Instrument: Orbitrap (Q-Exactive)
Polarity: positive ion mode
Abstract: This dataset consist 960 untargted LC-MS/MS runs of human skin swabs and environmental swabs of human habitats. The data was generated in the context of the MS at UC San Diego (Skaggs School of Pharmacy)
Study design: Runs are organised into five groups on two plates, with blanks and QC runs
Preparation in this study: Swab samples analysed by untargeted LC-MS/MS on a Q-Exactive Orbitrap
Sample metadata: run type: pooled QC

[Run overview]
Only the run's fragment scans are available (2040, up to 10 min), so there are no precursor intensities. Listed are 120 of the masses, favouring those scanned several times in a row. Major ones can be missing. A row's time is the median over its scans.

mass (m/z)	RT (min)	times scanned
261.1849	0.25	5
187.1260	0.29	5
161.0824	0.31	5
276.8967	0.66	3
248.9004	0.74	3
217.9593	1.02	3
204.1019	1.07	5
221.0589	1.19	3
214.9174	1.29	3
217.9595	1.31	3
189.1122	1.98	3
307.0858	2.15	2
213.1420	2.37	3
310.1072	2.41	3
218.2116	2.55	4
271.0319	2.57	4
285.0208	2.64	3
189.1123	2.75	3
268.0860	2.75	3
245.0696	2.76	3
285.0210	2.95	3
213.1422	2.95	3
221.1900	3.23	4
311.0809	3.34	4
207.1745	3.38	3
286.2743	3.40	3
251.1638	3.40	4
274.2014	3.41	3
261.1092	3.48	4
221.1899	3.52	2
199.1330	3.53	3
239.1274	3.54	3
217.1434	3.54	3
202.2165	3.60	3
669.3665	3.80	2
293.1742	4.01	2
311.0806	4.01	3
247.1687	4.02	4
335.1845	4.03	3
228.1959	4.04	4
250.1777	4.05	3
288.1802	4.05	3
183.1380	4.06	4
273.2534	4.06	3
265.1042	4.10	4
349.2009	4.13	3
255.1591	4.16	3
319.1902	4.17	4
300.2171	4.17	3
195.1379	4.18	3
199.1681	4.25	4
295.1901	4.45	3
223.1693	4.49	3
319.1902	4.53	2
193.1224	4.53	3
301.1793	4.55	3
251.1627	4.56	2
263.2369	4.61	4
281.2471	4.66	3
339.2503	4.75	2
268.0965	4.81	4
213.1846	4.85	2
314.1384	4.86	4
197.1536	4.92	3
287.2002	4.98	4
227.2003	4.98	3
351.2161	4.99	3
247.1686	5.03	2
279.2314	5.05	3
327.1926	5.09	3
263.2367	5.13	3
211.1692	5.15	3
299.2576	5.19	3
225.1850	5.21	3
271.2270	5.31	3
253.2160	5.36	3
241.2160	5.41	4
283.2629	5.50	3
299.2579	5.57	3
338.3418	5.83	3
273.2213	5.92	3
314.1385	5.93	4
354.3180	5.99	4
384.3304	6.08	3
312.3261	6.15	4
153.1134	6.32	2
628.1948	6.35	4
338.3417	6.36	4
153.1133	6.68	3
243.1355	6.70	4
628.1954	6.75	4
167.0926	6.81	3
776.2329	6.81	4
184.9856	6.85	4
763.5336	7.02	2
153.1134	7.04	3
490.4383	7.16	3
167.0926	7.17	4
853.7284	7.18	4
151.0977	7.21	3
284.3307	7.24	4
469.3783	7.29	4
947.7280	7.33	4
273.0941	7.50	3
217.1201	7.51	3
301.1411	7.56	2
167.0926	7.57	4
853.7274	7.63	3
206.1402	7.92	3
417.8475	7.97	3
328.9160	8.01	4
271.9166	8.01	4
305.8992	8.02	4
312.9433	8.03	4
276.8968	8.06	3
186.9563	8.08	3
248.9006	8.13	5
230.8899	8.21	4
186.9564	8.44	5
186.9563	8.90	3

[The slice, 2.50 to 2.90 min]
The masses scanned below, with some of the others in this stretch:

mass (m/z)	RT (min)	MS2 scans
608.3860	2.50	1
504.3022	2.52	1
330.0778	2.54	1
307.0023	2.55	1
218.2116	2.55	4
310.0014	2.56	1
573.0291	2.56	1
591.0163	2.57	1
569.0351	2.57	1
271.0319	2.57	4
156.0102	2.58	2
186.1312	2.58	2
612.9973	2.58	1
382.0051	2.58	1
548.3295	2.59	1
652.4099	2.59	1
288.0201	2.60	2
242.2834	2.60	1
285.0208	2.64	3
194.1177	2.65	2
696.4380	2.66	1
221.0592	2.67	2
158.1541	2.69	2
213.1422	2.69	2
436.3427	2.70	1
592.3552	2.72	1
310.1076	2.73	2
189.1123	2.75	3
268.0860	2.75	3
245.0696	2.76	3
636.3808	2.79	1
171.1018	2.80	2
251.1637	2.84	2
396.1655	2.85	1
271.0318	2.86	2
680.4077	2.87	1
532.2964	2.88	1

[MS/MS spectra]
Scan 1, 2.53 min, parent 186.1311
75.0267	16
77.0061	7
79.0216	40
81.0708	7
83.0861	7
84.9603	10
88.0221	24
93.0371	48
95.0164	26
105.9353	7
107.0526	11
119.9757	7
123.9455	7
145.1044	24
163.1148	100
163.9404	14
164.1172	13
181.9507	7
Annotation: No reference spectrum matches. Formula: undetermined. Low-mass fragments fit 83.0861 C6H11+, 81.0708 C6H9+.

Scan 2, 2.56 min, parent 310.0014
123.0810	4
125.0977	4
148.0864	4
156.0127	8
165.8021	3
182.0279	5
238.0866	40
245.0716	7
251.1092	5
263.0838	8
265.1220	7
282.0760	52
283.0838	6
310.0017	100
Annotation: Ion formula C10H10ClN3NaO3S+; adduct and structure open. Another ion of the same compound would help confirm this.

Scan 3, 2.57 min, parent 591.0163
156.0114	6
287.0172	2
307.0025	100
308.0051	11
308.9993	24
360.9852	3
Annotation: Ion formula C20H18Cl2N8NaO4S2+; adduct and structure open. Class: Benzene and substituted derivatives.

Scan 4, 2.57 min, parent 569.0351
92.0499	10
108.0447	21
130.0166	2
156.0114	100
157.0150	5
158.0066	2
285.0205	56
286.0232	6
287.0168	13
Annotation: Ion formula C20H19Cl2N8O4S2+; adduct and structure open. Class: Benzene and substituted derivatives.
Peak formulas, by exact mass: 92.0499 C6H6N+ | 108.0447 C6H6NO+

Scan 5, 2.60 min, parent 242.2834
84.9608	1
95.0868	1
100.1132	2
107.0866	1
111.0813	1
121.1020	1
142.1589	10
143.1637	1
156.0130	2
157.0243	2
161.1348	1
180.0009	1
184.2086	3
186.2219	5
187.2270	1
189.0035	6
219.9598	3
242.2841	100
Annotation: Ion formula C16H36N+; adduct and structure open. Class: Organonitrogen compounds.
Peak formulas, by exact mass: 100.1132 C6H14N+ (C10H22 lost) | 142.1589 C9H20N+ (C7H16 lost) | 186.2219 C12H28N+ (C4H8 lost) | 242.2841 C16H36N+ (precursor)

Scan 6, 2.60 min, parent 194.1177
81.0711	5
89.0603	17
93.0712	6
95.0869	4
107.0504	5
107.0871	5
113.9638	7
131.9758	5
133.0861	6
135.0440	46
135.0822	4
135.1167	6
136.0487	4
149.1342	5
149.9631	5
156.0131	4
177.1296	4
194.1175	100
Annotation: Ion formula C11H16NO2+; adduct and structure open. This scan alone may not settle the call.
Peak formulas, by exact mass: 135.0440 C8H7O2+ (C3H9N lost) | 135.1167 C10H15+ (CHNO2 lost) | 194.1175 C11H16NO2+ (precursor)

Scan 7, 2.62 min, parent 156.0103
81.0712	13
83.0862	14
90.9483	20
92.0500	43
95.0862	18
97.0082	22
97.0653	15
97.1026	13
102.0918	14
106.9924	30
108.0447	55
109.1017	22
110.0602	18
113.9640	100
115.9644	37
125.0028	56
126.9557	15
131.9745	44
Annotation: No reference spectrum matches. Formula: undetermined. Neutral losses: C3H6 to 113.9640. Low-mass fragments fit 108.0447 C6H6NO+, 92.0500 C6H6N+.

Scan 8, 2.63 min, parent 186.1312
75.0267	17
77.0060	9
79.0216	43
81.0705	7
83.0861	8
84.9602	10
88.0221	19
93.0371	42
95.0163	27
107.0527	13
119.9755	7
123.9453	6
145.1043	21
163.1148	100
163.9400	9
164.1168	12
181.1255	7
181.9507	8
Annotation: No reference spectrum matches. Formula: undetermined. Low-mass fragments fit 83.0861 C6H11+, 81.0705 C6H9+.

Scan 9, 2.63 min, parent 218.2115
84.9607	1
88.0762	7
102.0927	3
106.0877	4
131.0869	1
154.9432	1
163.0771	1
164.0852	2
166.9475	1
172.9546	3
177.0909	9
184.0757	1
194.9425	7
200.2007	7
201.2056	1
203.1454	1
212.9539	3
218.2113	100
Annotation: Ion formula C12H28NO2+; adduct and structure open.

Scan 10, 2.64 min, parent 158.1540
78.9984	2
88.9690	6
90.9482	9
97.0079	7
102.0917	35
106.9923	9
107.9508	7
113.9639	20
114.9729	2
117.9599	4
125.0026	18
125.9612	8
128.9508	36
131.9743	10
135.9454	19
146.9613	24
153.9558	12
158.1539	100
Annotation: Ion formula probably C9H20NO+.

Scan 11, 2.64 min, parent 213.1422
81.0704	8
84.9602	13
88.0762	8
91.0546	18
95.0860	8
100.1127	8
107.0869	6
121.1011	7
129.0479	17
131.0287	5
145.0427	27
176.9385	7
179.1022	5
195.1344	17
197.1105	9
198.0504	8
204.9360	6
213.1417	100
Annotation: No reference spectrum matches. Formula: undetermined. Low-mass fragments fit 100.1127 C6H14N+, 95.0860 C7H11+, 81.0704 C6H9+.

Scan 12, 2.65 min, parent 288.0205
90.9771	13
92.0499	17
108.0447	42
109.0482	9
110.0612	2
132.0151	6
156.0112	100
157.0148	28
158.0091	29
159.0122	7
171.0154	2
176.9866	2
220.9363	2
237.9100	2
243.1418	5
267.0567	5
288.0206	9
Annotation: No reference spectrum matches. Tentative formulas, best first: C7H14NO7S2+ 0.23.

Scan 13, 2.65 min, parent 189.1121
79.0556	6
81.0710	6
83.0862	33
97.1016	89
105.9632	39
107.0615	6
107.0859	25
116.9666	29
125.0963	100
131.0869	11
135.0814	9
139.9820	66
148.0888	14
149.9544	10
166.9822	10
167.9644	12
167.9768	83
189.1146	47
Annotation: Tentatively Azelaic acid, O=C(O)CCCCCCCC(=O)O (C9H16O4, [M+H]+).

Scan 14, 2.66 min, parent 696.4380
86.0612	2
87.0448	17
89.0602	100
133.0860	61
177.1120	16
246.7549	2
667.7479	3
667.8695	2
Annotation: Likely HO-PEG15-OH, OCCOCCOCCOCCOCCOCCOCCOCCOCCOCCOCCOCCOCCOCCOCCO (C30H62O16, [M+NH4]+). Class: Organooxygen compounds.
Peak formulas, by exact mass: 87.0448 C4H7O2+ | 89.0602 C4H9O2+ (*CCOCCO) | 133.0860 C6H13O3+ (*CCOCCOCCO) | 177.1120 C8H17O4+ (*CCOCCOCCOCCO)
Candidates for C30H62O16 [M+NH4]+, with the chance of each: HO-PEG15-OH, OCCOCCOCCOCCOCCOCCOCCOCCOCCOCCOCCOCCOCCOCCOCCO 0.89 | none of these 0.11

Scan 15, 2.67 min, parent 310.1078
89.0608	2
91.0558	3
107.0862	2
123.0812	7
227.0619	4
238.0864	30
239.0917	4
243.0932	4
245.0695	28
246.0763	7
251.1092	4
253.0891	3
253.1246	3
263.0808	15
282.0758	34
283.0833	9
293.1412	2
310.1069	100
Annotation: Likely formula C18H15NO4 ([M+H]+, ion C18H16NO4+). This scan alone may not settle the call.
Peak formulas, by exact mass: 107.0862 C8H11+ | 123.0812 C8H11O+ (C10H5NO3 lost) | 238.0864 C15H12NO2+ (C3H4O2 lost) | 245.0695 C13H11NO4+• | 246.0763 C13H12NO4+ (C5H4 lost) | 282.0758 C16H12NO4+ (C2H4 lost) | 283.0833 C16H13NO4+• | 310.1069 C18H16NO4+ (precursor)

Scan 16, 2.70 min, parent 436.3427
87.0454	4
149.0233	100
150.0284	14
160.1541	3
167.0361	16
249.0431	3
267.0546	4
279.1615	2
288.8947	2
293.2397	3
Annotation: Ion formula probably C26H46NO4+. This scan alone may not settle the call.
Peak formulas, by exact mass: 149.0233 C8H5O3+

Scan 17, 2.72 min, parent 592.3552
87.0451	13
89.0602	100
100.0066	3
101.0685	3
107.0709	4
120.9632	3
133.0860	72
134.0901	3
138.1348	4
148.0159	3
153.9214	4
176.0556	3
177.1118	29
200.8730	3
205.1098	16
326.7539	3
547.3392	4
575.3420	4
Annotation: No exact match. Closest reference: HO-PEG13-OH, OCCOCCOCCOCCOCCOCCOCCOCCOCCOCCOCCOCCOCCO ([M+NH4]+ 608.3852), shifted by -16.0313 (-CH4). Formula C25H50O14, [M+NH4]+. The formula is firmer than the structure.
Peak formulas, by exact mass: 87.0451 C4H7O2+ | 89.0602 C4H9O2+ | 133.0860 C6H13O3+ | 177.1118 C8H17O4+ | 205.1098 C12H15NO2+•

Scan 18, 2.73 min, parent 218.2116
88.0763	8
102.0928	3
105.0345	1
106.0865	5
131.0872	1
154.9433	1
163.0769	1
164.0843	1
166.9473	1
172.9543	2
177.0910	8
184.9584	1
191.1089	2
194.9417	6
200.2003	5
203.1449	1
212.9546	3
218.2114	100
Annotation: Ion formula C12H28NO2+; adduct and structure open.

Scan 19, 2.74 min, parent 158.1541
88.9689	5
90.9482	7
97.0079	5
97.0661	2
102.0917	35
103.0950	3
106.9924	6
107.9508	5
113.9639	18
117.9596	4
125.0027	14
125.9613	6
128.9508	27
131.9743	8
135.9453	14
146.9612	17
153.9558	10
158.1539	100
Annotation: Ion formula probably C9H20NO+.

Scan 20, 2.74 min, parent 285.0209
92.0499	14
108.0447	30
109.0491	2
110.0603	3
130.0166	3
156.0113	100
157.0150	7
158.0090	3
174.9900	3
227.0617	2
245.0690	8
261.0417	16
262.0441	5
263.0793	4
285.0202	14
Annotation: Likely Sulfachloropyridazine, Nc1ccc(S(=O)(=O)Nc2ccc(Cl)nn2)cc1 (C10H9ClN4O2S, [M+H]+). Class: Benzene and substituted derivatives.
Peak formulas, by exact mass: 92.0499 C6H6N+ (*c1ccc(N)cc1) | 108.0447 C6H6NO+ (C4H4ClN3OS lost) | 156.0113 C6H6NO2S+ (*S(=O)(=O)c1ccc(N)cc1) | 285.0202 C10H10ClN4O2S+ (precursor)
Candidates for C10H9ClN4O2S [M+H]+, with the chance of each: Sulfachloropyridazine, Nc1ccc(S(=O)(=O)Nc2ccc(Cl)nn2)cc1 0.89 | Sulfaclozine, Nc1ccc(S(=O)(=O)Nc2cncc(Cl)n2)cc1 0.04 | none of these 0.07

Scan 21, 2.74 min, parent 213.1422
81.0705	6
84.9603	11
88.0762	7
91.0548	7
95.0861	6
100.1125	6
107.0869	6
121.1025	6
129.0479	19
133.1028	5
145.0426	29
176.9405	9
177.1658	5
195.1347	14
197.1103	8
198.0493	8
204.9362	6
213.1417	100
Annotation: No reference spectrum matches. Formula: undetermined. Neutral losses: HCl to 177.1658. Low-mass fragments fit 100.1125 C6H14N+, 95.0861 C7H11+, 81.0705 C6H9+.

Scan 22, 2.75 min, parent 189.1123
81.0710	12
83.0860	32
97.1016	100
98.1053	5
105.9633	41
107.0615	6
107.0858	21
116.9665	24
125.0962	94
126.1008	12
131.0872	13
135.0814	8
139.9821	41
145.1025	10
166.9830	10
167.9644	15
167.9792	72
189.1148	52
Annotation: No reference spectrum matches. Formula: undetermined. Neutral losses: CH2O2 + H2O to 125.0962. Low-mass fragments fit 97.1016 C7H13+, 83.0860 C6H11+.

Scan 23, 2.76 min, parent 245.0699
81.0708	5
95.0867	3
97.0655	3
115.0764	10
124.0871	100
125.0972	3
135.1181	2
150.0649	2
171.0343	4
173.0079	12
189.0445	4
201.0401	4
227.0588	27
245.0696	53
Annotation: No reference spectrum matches. Tentative formulas, best first: C8H13N4O3S+ 0.79. Top candidate: [M+H]+ of C8H12N4O3S. If C8H13N4O3S+: fragment formulas: 171.0343 C5H7N4OS+, 124.0871 C6H10N3+, 115.0764 C6H11O2+, 81.0708 C6H9+.

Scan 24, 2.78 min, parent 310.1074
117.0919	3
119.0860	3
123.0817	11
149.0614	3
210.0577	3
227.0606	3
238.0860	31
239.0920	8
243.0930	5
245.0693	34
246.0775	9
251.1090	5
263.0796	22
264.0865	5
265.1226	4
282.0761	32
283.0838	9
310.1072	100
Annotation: Likely formula C18H15NO4 ([M+H]+, ion C18H16NO4+). This scan alone may not settle the call.
Peak formulas, by exact mass: 119.0860 C9H11+ (C9H5NO4 lost) | 123.0817 C8H11O+ (C10H5NO3 lost) | 238.0860 C15H12NO2+ (C3H4O2 lost) | 245.0693 C13H11NO4+• | 246.0775 C13H12NO4+ (C5H4 lost) | 282.0761 C16H12NO4+ (C2H4 lost) | 283.0838 C16H13NO4+• | 310.1072 C18H16NO4+ (precursor)

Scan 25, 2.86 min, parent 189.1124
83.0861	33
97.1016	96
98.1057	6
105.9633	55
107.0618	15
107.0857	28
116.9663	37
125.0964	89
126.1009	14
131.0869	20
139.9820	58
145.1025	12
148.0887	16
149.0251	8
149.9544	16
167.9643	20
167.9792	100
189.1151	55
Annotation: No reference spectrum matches. Formula: undetermined. Neutral losses: CH2O2 + H2O to 125.0964. Low-mass fragments fit 125.0964 C8H13O+, 97.1016 C7H13+, 83.0861 C6H11+.

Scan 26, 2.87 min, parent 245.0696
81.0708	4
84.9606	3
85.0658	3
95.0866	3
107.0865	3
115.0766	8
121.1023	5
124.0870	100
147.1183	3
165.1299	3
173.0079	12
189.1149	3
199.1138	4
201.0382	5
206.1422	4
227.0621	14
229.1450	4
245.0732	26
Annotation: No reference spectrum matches. Tentative formulas, best first: C8H13N4O3S+ 0.13. Low-mass fragments fit 124.0870 C6H10N3+.

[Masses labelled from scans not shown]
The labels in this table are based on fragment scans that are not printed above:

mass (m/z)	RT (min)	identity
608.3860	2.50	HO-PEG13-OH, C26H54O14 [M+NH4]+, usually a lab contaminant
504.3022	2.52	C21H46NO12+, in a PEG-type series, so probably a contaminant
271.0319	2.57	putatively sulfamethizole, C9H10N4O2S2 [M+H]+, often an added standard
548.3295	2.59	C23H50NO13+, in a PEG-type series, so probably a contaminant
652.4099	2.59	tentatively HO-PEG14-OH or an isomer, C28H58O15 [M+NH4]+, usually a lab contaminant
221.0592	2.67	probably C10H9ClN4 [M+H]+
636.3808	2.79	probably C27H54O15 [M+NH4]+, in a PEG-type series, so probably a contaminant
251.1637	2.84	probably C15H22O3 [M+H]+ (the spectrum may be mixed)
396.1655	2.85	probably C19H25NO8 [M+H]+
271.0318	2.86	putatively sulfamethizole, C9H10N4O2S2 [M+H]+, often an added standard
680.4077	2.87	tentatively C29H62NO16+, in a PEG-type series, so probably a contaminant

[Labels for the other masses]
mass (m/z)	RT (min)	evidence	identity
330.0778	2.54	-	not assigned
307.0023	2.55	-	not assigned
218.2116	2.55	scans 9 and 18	probably C12H28NO2+
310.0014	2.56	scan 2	probably C10H10ClN3NaO3S+
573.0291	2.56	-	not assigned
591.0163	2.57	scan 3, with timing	probably [2M+Na]+ of the molecule that gives 285.0208 (likely Sulfachloropyridazine), often an added standard
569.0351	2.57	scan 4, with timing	probably [2M+H]+ of the molecule that gives 285.0208 (likely Sulfachloropyridazine), often an added standard
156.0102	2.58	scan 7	not assigned
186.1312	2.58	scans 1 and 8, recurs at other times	not assigned (perhaps background, or a peak's tail)
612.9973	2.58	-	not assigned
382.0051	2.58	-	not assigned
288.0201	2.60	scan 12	not assigned
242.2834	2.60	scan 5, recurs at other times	C16H36N+ (perhaps background, or a peak's tail)
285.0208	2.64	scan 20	likely Sulfachloropyridazine, C10H9ClN4O2S [M+H]+, often an added standard
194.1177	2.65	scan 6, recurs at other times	probably C11H16NO2+ (perhaps background, or a peak's tail)
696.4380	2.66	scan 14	likely HO-PEG15-OH, C30H62O16 [M+NH4]+, usually a lab contaminant
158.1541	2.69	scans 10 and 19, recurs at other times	tentatively C9H20NO+ (perhaps background, or a peak's tail)
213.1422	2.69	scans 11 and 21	not assigned
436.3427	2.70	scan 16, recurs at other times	tentatively C26H46NO4+ (perhaps background, or a peak's tail)
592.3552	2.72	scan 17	probably C25H50O14 [M+NH4]+, in a PEG-type series, so probably a contaminant
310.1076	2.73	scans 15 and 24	probably C18H15NO4 [M+H]+
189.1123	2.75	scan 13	tentatively Azelaic acid, C9H16O4 [M+H]+
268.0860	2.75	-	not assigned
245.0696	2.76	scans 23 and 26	not assigned
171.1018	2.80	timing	probably [M+H-H2O]+ of the molecule that gives 189.1123 (tentatively Azelaic acid)
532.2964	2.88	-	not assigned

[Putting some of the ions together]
- At 2.64 min, 3 masses probably come from one molecule, likely Sulfachloropyridazine (C10H9ClN4O2S), often an added standard: 285.0208 [M+H]+, 569.0351 [2M+H]+ and 591.0163 [2M+Na]+.
- At 2.75 min, 2 masses probably come from one molecule, tentatively Azelaic acid (C9H16O4): 189.1123 [M+H]+ and 171.1018 [M+H-H2O]+.